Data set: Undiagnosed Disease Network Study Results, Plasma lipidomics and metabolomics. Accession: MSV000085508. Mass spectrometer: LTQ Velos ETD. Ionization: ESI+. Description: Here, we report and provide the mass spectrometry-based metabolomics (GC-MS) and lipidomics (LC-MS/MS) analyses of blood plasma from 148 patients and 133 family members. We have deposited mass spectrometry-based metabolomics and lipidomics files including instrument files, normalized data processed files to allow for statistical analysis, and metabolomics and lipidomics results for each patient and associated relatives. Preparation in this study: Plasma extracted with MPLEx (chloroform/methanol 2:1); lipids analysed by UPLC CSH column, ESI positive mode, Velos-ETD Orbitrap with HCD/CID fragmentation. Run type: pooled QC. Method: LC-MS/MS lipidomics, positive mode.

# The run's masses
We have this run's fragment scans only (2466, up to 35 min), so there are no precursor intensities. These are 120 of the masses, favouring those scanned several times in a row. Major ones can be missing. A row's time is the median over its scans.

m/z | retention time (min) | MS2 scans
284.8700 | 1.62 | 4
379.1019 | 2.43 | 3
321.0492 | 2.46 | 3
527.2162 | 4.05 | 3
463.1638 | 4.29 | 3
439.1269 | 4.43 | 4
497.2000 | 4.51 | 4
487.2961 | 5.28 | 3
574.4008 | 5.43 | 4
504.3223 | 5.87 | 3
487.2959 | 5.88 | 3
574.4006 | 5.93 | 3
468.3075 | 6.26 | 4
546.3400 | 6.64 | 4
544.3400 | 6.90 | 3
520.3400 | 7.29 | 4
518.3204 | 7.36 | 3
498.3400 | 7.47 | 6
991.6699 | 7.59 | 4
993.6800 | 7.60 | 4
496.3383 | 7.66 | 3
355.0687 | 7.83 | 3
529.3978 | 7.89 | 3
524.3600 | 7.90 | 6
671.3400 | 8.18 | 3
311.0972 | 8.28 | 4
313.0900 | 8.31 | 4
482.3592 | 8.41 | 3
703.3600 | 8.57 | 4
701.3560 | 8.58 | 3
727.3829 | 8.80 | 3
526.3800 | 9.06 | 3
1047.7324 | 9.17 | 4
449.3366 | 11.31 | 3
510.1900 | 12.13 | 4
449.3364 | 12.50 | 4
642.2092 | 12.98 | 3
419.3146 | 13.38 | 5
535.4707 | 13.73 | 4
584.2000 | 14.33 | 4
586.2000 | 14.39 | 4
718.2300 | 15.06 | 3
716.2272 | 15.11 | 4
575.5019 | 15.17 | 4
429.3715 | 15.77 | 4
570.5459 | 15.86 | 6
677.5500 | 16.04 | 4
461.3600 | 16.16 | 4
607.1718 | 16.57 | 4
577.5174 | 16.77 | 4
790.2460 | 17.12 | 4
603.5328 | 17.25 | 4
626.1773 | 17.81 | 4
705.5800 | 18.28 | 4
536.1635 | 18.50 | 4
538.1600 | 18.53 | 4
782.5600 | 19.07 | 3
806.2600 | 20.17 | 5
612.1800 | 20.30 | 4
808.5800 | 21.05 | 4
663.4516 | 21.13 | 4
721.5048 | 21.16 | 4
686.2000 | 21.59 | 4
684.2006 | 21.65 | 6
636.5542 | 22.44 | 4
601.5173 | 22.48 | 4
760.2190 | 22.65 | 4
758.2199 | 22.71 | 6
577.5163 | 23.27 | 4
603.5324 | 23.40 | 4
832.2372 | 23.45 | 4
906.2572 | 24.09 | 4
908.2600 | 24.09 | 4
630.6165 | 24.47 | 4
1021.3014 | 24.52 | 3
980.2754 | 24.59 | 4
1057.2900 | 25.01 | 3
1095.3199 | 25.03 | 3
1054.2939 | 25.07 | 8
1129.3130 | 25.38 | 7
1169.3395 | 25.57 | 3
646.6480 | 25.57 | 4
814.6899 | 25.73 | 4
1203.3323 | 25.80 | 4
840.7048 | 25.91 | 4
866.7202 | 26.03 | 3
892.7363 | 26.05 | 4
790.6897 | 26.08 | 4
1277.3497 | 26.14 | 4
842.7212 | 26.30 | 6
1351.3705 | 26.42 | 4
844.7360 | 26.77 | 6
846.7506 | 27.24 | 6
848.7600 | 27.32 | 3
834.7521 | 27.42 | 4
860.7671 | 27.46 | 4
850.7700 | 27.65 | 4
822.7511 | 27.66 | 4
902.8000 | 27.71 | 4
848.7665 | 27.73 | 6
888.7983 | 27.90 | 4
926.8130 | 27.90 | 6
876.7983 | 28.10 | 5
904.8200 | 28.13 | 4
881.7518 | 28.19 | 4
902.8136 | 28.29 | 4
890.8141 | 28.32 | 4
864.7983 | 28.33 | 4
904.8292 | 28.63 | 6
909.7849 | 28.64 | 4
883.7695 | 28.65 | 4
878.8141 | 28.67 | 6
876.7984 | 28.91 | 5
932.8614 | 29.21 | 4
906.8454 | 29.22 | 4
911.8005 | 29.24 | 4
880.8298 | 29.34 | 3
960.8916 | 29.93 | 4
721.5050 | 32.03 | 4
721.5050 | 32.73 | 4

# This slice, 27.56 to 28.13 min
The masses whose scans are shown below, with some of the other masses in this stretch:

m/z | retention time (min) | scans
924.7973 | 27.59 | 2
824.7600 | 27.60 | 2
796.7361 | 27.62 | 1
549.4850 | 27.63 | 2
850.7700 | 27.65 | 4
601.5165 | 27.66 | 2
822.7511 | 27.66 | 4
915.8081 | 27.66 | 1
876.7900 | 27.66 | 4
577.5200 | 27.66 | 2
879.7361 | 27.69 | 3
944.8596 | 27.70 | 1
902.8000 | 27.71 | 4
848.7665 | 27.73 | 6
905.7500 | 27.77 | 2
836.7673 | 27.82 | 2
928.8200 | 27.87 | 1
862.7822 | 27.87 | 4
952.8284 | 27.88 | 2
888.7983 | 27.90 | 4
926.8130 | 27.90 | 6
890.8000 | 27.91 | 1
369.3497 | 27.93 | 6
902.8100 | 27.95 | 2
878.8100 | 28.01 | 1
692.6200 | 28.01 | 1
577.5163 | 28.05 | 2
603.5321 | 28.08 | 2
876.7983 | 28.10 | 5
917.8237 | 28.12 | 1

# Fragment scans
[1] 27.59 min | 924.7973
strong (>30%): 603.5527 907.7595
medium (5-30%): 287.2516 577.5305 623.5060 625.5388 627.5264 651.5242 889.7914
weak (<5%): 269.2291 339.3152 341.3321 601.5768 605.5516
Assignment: Tentative composition C59H106NO6+.
Assigned peaks:
m/z 625.5388 C38H73O6+
m/z 603.5527 C36H75O6+
m/z 601.5768 C37H77O5+

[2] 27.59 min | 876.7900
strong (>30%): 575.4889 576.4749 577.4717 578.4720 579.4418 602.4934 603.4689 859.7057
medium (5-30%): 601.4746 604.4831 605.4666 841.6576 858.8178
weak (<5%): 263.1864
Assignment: Tentative composition C55H104NO6+. What was isolated is the M+2 isotope of that ion.

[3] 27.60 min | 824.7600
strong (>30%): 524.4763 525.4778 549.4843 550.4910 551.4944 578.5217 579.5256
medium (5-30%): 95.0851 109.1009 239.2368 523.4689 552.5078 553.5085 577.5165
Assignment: Tentative composition C51H100NO6+. What was isolated is the M+2 isotope of that ion.

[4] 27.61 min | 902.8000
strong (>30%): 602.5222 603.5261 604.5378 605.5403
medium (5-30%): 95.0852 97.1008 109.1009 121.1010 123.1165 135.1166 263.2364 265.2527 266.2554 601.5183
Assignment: Low-mass fragments fit 135.1166 C10H15+, 123.1165 C9H15+, 121.1010 C9H13+, 109.1009 C8H13+, 97.1008 C7H13+, 95.0852 C7H11+.

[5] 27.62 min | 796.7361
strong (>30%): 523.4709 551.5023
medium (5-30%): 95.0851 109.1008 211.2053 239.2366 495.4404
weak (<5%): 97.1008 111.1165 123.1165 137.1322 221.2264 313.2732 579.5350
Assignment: triacylglycerol; TG 46:0; C49H94O6; [M+NH4]+.
Assigned peaks:
m/z 551.5023 C35H67O4+
m/z 523.4709 C33H63O4+
m/z 495.4404 C31H59O4+
m/z 239.2366 C16H31O+
m/z 211.2053 C14H27O+
m/z 123.1165 C9H15+
m/z 109.1008 C8H13+
m/z 95.0851 C7H11+

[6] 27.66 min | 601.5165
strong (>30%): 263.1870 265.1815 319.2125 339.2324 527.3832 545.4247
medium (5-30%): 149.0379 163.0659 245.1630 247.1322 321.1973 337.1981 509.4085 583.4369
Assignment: Tentative composition C39H69O4+. This scan alone may not settle the call. Some main peaks are unassigned, so the spectrum may be mixed.

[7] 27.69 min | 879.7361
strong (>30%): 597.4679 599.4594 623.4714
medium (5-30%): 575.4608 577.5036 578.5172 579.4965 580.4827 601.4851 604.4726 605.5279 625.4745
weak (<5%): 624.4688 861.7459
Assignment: The ion is C55H100NaO6+. This scan alone may not settle the call.

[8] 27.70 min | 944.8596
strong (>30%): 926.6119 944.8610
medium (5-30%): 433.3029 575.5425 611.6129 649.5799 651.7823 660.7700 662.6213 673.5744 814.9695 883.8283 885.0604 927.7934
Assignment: Tentative composition C60H114NO6+.

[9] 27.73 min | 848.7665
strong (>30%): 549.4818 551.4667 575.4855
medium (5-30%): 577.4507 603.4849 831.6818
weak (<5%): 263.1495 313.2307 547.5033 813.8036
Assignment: The ion is C53H102NO6+. This scan alone may not settle the call.

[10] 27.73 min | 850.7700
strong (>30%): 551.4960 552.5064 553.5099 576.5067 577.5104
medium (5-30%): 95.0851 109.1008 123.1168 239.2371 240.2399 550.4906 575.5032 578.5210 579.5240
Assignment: The ion is C53H102NO6+. What was isolated is the M+2 isotope of that ion.

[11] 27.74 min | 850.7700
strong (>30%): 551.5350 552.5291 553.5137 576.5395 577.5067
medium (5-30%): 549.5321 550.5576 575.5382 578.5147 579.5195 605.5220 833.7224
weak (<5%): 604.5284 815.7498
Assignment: Tentative composition C53H102NO6+. What was isolated is the M+2 isotope of that ion.

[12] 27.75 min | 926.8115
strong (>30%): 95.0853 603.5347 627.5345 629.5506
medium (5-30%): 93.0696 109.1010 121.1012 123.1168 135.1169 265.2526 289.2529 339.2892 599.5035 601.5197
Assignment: [M+NH4]+ of TG 56:5, C59H104O6 (rule-based lipid annotation).
Assigned peaks:
m/z 629.5506 C41H73O4+
m/z 627.5345 C41H71O4+
m/z 603.5347 C39H71O4+
m/z 601.5197 C39H69O4+
m/z 599.5035 C39H67O4+
m/z 339.2892 C21H39O3+
m/z 289.2529 C20H33O+
m/z 265.2526 C18H33O+
m/z 135.1169 C10H15+
m/z 123.1168 C9H15+
m/z 121.1012 C9H13+
m/z 109.1010 C8H13+
m/z 95.0853 C7H11+
m/z 93.0696 C7H9+

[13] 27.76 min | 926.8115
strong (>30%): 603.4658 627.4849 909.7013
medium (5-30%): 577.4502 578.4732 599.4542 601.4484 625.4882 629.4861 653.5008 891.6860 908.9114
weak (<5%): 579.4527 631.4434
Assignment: Tentative composition C59H108NO6+. This scan alone may not settle the call. Some main peaks are unassigned, so the spectrum may be mixed.

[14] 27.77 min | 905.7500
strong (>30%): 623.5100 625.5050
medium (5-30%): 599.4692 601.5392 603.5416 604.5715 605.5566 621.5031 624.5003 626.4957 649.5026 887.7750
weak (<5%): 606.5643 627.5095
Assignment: Tentative composition C57H102NaO6+. This scan alone may not settle the call.

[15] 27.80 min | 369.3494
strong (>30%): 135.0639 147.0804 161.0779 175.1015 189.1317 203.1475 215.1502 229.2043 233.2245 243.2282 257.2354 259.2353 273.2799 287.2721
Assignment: Tentative composition C27H45+. This scan alone may not settle the call. Some main peaks are unassigned, so the spectrum may be mixed.

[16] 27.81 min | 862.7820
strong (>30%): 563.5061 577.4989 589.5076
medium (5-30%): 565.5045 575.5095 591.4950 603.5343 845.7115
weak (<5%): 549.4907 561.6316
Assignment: The ion is C54H104NO6+.

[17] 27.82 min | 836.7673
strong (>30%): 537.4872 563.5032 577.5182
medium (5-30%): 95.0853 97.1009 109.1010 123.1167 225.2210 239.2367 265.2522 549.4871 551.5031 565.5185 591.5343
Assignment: Level 3: TG 49:1 | C52H98O6 | [M+NH4]+.
Assigned peaks:
m/z 591.5343 C38H71O4+
m/z 577.5182 C37H69O4+
m/z 565.5185 C36H69O4+
m/z 563.5032 C36H67O4+
m/z 551.5031 C35H67O4+
m/z 549.4871 C35H65O4+
m/z 537.4872 C34H65O4+
m/z 265.2522 C18H33O+
m/z 239.2367 C16H31O+
m/z 225.2210 C15H29O+
m/z 123.1167 C9H15+
m/z 109.1010 C8H13+
m/z 97.1009 C7H13+
m/z 95.0853 C7H11+

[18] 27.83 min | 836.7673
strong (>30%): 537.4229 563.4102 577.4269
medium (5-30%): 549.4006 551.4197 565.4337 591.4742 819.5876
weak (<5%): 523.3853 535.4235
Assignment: The ion is C52H102NO6+. This scan alone may not settle the call. Some main peaks are unassigned, so the spectrum may be mixed.

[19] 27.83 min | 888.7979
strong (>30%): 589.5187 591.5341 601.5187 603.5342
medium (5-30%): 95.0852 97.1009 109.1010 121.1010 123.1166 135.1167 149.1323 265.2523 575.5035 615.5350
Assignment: [M+NH4]+ of TG 53:3, C56H102O6 (rule-based lipid annotation).
Assigned peaks:
m/z 615.5350 C40H71O4+
m/z 603.5342 C39H71O4+
m/z 601.5187 C39H69O4+
m/z 591.5341 C38H71O4+
m/z 589.5187 C38H69O4+
m/z 575.5035 C37H67O4+
m/z 265.2523 C18H33O+
m/z 149.1323 C11H17+
m/z 135.1167 C10H15+
m/z 123.1166 C9H15+
m/z 121.1010 C9H13+
m/z 109.1010 C8H13+
m/z 97.1009 C7H13+
m/z 95.0852 C7H11+

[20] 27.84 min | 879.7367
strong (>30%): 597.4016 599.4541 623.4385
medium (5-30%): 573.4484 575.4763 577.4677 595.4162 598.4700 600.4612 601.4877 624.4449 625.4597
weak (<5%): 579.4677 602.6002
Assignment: The ion is C55H100NaO6+. This ion alone may not settle the call. Some main peaks are unassigned, so the spectrum may be mixed.

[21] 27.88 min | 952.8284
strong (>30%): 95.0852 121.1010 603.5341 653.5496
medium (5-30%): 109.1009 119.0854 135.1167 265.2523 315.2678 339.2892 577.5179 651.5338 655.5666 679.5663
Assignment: Lipid: TG 58:6 (C61H106O6, [M+NH4]+). Only the total of carbons and double bonds is known.
Assigned peaks:
m/z 679.5663 C45H75O4+
m/z 655.5666 C43H75O4+
m/z 653.5496 C43H73O4+
m/z 651.5338 C43H71O4+
m/z 603.5341 C39H71O4+
m/z 577.5179 C37H69O4+
m/z 339.2892 C21H39O3+
m/z 315.2678 C22H35O+
m/z 265.2523 C18H33O+
m/z 135.1167 C10H15+
m/z 121.1010 C9H13+
m/z 119.0854 C9H11+
m/z 109.1009 C8H13+
m/z 95.0852 C7H11+

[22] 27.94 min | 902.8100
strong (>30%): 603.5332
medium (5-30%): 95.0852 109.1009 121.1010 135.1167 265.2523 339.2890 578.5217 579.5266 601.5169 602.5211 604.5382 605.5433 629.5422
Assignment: Level 3: TG 54:3 | C57H104O6 | [M+NH4]+.
Assigned peaks:
m/z 603.5332 C39H71O4+
m/z 601.5169 C39H69O4+
m/z 339.2890 C21H39O3+
m/z 265.2523 C18H33O+
m/z 135.1167 C10H15+
m/z 121.1010 C9H13+
m/z 109.1009 C8H13+
m/z 95.0852 C7H11+

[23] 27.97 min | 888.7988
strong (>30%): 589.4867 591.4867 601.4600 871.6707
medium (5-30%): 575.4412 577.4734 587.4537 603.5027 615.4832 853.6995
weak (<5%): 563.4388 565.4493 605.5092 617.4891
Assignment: Tentative composition C56H106NO6+.

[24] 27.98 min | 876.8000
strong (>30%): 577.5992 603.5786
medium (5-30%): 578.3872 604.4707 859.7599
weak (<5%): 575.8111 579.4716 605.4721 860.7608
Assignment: The ion is C55H106NO6+. This scan alone may not settle the call.

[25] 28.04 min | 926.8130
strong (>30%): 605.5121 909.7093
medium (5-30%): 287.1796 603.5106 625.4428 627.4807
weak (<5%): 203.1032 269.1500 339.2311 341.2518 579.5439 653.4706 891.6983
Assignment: Tentative composition C59H108NO6+.
Assigned peaks:
m/z 605.5121 C38H69O5+
m/z 287.1796 C22H23+

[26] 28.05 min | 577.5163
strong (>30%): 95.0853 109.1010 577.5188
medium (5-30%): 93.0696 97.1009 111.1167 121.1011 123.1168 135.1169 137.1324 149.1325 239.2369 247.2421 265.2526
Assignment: The ion is C37H69O4+. (p = 1.00). Likely class: Glycerolipids.
Assigned peaks:
m/z 577.5188 C37H69O4+ precursor
m/z 265.2526 C18H33O+
m/z 247.2421 C18H31+
m/z 239.2369 C16H31O+
m/z 149.1325 C11H17+
m/z 137.1324 C10H17+
m/z 135.1169 C10H15+
m/z 123.1168 C9H15+
m/z 121.1011 C9H13+
m/z 111.1167 C8H15+
m/z 109.1010 C8H13+
m/z 97.1009 C7H13+
m/z 95.0853 C7H11+
m/z 93.0696 C7H9+

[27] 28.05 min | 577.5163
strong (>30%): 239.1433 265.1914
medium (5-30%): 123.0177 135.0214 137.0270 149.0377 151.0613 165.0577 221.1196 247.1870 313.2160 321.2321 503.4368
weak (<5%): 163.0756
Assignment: The ion is C37H69O4+. This scan alone may not settle the call.

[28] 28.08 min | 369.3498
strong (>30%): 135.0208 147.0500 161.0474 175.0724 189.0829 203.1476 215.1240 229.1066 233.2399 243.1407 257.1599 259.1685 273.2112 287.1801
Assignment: The ion is C27H45+. This scan alone may not settle the call. Some main peaks are unassigned, so the spectrum may be mixed.

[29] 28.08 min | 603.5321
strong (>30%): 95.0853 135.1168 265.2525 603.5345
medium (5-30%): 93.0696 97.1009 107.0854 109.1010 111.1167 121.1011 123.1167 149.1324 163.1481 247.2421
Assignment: The ion is C39H71O4+. (p = 1.00). Likely class: Glycerolipids.
Assigned peaks:
m/z 603.5345 C39H71O4+ precursor
m/z 265.2525 C18H33O+
m/z 247.2421 C18H31+
m/z 163.1481 C12H19+
m/z 149.1324 C11H17+
m/z 135.1168 C10H15+
m/z 123.1167 C9H15+
m/z 121.1011 C9H13+
m/z 111.1167 C8H15+
m/z 109.1010 C8H13+
m/z 107.0854 C8H11+
m/z 97.1009 C7H13+
m/z 95.0853 C7H11+
m/z 93.0696 C7H9+

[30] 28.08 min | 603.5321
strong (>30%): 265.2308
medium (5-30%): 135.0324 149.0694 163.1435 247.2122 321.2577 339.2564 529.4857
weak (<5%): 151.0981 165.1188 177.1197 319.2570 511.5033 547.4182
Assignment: Tentative composition C39H71O4+. Some main peaks are unassigned, so the spectrum may be mixed.

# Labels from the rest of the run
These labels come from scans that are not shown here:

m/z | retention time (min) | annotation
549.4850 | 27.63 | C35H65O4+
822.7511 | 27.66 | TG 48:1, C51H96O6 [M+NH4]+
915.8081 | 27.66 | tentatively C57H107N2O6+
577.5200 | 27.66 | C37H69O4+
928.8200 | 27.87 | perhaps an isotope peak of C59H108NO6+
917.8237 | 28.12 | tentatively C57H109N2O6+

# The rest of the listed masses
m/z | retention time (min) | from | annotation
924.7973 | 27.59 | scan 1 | tentatively C59H106NO6+
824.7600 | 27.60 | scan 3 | perhaps an isotope peak of C51H100NO6+
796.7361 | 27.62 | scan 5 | TG 46:0, C49H94O6 [M+NH4]+
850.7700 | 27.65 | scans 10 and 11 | perhaps an isotope peak of C53H102NO6+
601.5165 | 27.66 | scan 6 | tentatively C39H69O4+ (the spectrum may be mixed)
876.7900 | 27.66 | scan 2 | perhaps an isotope peak of C55H104NO6+
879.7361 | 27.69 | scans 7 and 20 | probably C55H100NaO6+
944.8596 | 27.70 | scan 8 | tentatively C60H114NO6+
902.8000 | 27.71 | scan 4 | unassigned
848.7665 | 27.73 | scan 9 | probably C53H102NO6+
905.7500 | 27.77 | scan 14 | tentatively C57H102NaO6+
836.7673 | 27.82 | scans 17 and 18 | TG 49:1, C52H98O6 [M+NH4]+
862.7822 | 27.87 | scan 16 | probably C54H104NO6+
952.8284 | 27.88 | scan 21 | TG 58:6, C61H106O6 [M+NH4]+
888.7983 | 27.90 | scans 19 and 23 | TG 53:3, C56H102O6 [M+NH4]+
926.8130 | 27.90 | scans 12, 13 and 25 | TG 56:5, C59H104O6 [M+NH4]+
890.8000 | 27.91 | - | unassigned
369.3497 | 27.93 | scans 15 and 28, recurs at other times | tentatively C27H45+ (the spectrum may be mixed) (perhaps background, or a peak's tail)
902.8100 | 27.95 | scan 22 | TG 54:3, C57H104O6 [M+NH4]+
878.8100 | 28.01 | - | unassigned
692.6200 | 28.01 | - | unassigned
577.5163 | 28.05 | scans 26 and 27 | C37H69O4+
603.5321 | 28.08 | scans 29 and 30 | C39H71O4+
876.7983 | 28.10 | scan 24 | probably C55H106NO6+